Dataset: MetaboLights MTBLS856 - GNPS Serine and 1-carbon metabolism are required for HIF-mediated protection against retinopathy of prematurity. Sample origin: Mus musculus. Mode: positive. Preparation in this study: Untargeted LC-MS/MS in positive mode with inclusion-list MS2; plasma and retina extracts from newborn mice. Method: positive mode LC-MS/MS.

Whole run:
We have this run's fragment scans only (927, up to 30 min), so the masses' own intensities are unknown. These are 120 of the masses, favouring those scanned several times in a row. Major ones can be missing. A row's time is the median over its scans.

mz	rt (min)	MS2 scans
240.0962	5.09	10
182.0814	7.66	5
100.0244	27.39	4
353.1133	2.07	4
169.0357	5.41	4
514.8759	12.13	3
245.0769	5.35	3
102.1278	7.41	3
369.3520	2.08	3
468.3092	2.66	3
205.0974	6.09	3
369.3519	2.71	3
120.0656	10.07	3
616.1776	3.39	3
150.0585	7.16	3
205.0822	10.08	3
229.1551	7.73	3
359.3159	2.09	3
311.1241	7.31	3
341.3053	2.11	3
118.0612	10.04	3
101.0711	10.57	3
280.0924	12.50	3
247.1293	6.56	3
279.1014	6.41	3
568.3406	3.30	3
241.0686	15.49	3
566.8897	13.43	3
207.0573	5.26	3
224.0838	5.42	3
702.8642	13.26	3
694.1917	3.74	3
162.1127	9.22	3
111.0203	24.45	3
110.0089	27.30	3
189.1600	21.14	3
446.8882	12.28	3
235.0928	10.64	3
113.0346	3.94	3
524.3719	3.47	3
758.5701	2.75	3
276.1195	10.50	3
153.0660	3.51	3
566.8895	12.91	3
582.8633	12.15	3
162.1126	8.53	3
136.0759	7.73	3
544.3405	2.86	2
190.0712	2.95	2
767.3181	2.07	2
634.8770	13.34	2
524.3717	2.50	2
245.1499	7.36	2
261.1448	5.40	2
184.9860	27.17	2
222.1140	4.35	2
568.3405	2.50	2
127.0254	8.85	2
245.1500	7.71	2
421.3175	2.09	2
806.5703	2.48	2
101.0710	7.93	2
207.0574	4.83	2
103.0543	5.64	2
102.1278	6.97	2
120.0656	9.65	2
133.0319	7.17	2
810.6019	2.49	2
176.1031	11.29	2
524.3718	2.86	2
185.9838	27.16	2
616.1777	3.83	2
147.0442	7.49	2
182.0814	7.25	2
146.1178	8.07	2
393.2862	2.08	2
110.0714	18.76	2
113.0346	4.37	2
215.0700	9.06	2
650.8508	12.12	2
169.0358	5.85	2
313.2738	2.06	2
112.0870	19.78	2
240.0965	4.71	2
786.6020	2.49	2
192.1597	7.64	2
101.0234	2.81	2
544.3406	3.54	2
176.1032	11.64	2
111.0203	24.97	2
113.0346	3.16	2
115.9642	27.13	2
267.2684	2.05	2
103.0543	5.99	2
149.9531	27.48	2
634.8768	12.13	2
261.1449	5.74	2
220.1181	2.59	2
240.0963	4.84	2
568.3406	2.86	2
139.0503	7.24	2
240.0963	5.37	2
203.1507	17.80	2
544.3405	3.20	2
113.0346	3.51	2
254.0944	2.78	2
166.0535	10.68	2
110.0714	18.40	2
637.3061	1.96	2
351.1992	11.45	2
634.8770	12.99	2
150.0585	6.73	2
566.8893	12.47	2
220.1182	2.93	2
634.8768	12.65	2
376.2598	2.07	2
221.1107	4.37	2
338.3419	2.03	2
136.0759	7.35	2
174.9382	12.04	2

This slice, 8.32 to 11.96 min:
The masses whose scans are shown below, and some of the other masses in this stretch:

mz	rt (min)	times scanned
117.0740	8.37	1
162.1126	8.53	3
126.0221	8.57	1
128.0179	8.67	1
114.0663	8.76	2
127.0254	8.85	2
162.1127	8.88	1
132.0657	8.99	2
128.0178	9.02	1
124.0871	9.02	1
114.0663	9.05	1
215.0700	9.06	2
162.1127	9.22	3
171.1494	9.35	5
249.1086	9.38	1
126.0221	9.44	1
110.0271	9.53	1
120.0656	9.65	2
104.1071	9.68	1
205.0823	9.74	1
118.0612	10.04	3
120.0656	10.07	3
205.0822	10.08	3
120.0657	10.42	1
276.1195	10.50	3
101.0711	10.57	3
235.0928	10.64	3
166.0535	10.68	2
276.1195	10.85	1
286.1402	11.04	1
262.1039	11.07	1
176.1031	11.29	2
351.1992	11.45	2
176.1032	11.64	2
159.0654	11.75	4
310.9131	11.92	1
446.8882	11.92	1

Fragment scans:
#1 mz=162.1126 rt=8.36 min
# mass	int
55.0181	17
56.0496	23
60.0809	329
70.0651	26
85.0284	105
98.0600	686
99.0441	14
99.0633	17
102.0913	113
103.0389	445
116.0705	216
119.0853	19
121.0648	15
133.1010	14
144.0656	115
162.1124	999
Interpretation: Ion formula C7H16NO3+; adduct and structure open. Estimated probability 1.00.
Peak assignments:
60.0809 C3H10N+
85.0284 C4H5O2+
98.0600 C5H8NO+
102.0913 C5H12NO+ loss of C2H4O2
103.0389 C4H7O3+ loss of C3H9N
116.0705 C5H10NO2+ loss of C2H6O
162.1124 precursor

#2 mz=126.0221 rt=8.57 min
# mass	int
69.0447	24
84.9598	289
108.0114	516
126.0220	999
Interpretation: C2H8NO3S+; most likely C2H7NO3S as [M+H]+. No structure assigned. Estimated probability 0.97.
Peak assignments:
108.0114 C2H6NO2S+ loss of H2O
126.0220 precursor
Candidates for C2H7NO3S [M+H]+, with the chance of each:
0.13 Taurine, NCCS(=O)(=O)O
0.87 none of these

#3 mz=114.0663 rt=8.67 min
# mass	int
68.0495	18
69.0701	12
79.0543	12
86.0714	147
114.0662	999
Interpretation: C4H8N3O+; most likely C4H7N3O as [M+H]+. No structure assigned. Estimated probability 0.98.
Peak assignments:
86.0714 C3H8N3+ loss of CO
114.0662 precursor
Candidates for C4H7N3O [M+H]+, with the chance of each:
0.14 Creatinine, CN1CC(=O)NC1=N
0.86 none of these

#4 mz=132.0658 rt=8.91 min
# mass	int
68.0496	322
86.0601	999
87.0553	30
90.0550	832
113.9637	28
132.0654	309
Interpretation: [M+H]+ of C5H9NO3, probably N-acetylalanine, CC(=O)NC(C)C(=O)O. Estimated probability 0.73. Likely class: Carboxylic acids and derivatives.
Peak assignments:
68.0496 C4H6N+ loss of CH2O2 + H2O
86.0601 C4H8NO+ loss of CH2O2
90.0550 C3H8NO2+ loss of C2H2O
132.0654 precursor
Candidates for C5H9NO3 [M+H]+, with the chance of each:
0.73 N-acetylalanine, CC(=O)NC(C)C(=O)O
0.27 none of these

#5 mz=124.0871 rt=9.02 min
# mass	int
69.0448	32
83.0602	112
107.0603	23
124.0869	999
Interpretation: Ion formula C6H10N3+; adduct and structure open. Estimated probability 1.00.
Peak assignments:
69.0448 C3H5N2+ loss of C3H5N
83.0602 C4H7N2+ loss of C2H3N
107.0603 C6H7N2+ loss of NH3
124.0869 precursor

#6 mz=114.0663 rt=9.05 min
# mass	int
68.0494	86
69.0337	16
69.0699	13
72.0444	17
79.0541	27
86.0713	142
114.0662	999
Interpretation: [M+H]+ of C4H7N3O; a weak lead is Creatinine, CN1CC(=O)NC1=N or something close to it. Estimated probability 0.52.
Peak assignments:
72.0444 C3H6NO+ loss of CH2N2
86.0713 C3H8N3+ loss of CO
114.0662 precursor
Candidates, with the chance of each:
0.26 Creatinine, CN1CC(=O)NC1=N as [M+H]+
0.12 Creatine, CN(CC(=O)O)C(=N)N as [M+H-H2O]+
0.62 none of these

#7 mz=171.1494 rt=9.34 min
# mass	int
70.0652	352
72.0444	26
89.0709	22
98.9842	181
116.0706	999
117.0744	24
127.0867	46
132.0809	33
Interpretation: Ion formula C9H19N2O+; adduct and structure open. A better scan would help confirm this. Some main peaks are unassigned, so the spectrum may be mixed.

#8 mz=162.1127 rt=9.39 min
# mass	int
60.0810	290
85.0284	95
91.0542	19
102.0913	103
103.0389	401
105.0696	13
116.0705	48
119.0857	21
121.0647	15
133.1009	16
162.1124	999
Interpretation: Ion formula C7H16NO3+; adduct and structure open. Estimated probability 1.00.
Peak assignments:
60.0810 C3H10N+
85.0284 C4H5O2+
91.0542 C7H7+
102.0913 C5H12NO+ loss of C2H4O2
103.0389 C4H7O3+ loss of C3H9N
116.0705 C5H10NO2+ loss of C2H6O
162.1124 precursor

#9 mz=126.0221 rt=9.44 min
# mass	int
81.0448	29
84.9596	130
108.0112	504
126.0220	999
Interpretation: C2H8NO3S+; most likely C2H7NO3S as [M+H]+. No structure assigned. Estimated probability 0.98.
Peak assignments:
108.0112 C2H6NO2S+ loss of H2O
126.0220 precursor
Candidates for C2H7NO3S [M+H]+, with the chance of each:
0.44 Taurine, NCCS(=O)(=O)O
0.56 none of these

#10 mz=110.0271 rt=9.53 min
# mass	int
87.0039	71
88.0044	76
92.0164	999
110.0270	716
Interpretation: [M+H]+ of C2H7NO2S; best candidate, uncertain: Hypotaurine, NCCS(=O)O. Estimated probability 0.70.
Peak assignments:
92.0164 C2H6NOS+ loss of H2O
110.0270 precursor
Candidates for C2H7NO2S [M+H]+, with the chance of each:
0.70 Hypotaurine, NCCS(=O)O
0.06 CN(C)[SH](=O)=O
0.24 none of these

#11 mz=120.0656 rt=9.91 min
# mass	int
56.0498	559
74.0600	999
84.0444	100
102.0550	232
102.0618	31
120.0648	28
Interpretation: C4H10NO3+; most likely C4H9NO3 as [M+H]+. No structure assigned. Estimated probability 1.00. Likely class: Carboxylic acids and derivatives.
Peak assignments:
56.0498 C3H6N+ loss of CH2O2 + H2O
74.0600 C3H8NO+ loss of CH2O2
84.0444 C4H6NO+ loss of 2 H2O
102.0550 C4H8NO2+ loss of H2O
120.0648 precursor
Candidates for C4H9NO3 [M+H]+, with the chance of each:
0.16 threonine, CC(O)C(N)C(=O)O
0.84 none of these

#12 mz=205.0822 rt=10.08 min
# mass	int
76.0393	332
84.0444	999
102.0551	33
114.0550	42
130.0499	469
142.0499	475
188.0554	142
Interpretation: Neutral formula C7H12N2O5 ([M+H]+); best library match Glutamylglycine, SMILES NC(CCC(=O)NCC(=O)O)C(=O)O. Class: Organic acids and derivatives > Carboxylic acids and derivatives.
Peak assignments:
76.0393 C2H6NO2+
84.0444 C4H6NO+
102.0551 C4H8NO2+ from *CCC(N)C(=O)O
114.0550 C5H8NO2+ loss of C2H5NO3
130.0499 C5H8NO3+ loss of C2H5NO2
142.0499 C6H8NO3+ loss of CH5NO2
188.0554 C7H10NO5+ loss of NH3

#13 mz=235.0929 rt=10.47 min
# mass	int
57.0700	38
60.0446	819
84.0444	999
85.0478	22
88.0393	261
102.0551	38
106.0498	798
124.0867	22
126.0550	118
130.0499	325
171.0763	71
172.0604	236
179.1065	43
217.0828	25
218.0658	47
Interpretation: [M+H]+ of C8H14N2O6, probably NC(CCC(=O)NC(CO)C(=O)O)C(=O)O. Estimated probability 0.77. Likely class: Carboxylic acids and derivatives.
Peak assignments:
60.0446 C2H6NO+
84.0444 C4H6NO+
88.0393 C3H6NO2+
106.0498 C3H8NO3+
126.0550 C6H8NO2+
130.0499 C5H8NO3+ from *C(=O)CCC(N)C(=O)O
171.0763 C7H11N2O3+ loss of CH2O2 + H2O
172.0604 C7H10NO4+ loss of CH5NO2
218.0658 C8H12NO6+ loss of NH3
Candidates for C8H14N2O6 [M+H]+, with the chance of each:
0.77 NC(CCC(=O)NC(CO)C(=O)O)C(=O)O
0.23 none of these

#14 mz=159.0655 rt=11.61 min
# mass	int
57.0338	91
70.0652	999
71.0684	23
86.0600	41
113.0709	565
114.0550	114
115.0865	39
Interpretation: By mass alone: 114.0550 C5H8NO2+, 113.0709 C5H9N2O+, 57.0338 C3H5O+.

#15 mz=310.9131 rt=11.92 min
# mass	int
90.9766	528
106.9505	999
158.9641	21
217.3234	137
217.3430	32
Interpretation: Likely salt cluster ion: C4H4O8Na4K+. Estimated probability 0.91.

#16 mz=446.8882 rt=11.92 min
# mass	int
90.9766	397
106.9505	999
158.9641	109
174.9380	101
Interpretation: Reads as inorganic or metal-containing ion. Estimated probability 0.80.

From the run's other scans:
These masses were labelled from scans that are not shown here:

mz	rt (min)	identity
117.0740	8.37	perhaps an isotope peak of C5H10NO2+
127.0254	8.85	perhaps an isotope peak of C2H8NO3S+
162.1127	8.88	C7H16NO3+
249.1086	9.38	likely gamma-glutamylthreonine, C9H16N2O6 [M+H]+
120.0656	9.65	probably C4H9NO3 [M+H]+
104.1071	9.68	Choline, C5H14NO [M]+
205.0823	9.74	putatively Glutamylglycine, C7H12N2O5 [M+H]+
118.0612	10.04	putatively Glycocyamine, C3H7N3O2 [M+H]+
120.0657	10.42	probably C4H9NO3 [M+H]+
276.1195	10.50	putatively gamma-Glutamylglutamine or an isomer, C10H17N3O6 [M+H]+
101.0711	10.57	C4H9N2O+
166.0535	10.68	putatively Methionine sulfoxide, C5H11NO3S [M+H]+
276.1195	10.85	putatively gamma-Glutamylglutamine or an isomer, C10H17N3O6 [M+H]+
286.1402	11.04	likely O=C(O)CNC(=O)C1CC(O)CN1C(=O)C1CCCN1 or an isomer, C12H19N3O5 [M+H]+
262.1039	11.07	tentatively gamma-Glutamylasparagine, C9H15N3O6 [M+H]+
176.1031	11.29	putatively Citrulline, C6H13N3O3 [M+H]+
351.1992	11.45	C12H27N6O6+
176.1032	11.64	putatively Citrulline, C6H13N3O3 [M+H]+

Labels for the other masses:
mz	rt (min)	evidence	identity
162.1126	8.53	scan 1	C7H16NO3+
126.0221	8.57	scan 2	probably C2H7NO3S [M+H]+
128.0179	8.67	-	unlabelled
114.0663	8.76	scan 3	probably C4H7N3O [M+H]+
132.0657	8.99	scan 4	likely N-acetylalanine, C5H9NO3 [M+H]+
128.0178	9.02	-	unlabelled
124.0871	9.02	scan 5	C6H10N3+
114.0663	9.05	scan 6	tentatively Creatinine or an isomer, C4H7N3O [M+H]+
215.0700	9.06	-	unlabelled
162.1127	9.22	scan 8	C7H16NO3+
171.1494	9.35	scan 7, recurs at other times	probably C9H19N2O+ (the spectrum may be mixed) (perhaps background, or a peak's tail)
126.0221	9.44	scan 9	probably C2H7NO3S [M+H]+
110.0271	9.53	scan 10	tentatively Hypotaurine, C2H7NO2S [M+H]+
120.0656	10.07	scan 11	probably C4H9NO3 [M+H]+
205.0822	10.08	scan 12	putatively Glutamylglycine, C7H12N2O5 [M+H]+
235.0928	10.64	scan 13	likely NC(CCC(=O)NC(CO)C(=O)O)C(=O)O, C8H14N2O6 [M+H]+
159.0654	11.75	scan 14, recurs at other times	unlabelled (perhaps background, or a peak's tail)
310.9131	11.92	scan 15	probably a salt cluster ion
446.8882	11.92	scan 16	probably an inorganic or metal-containing ion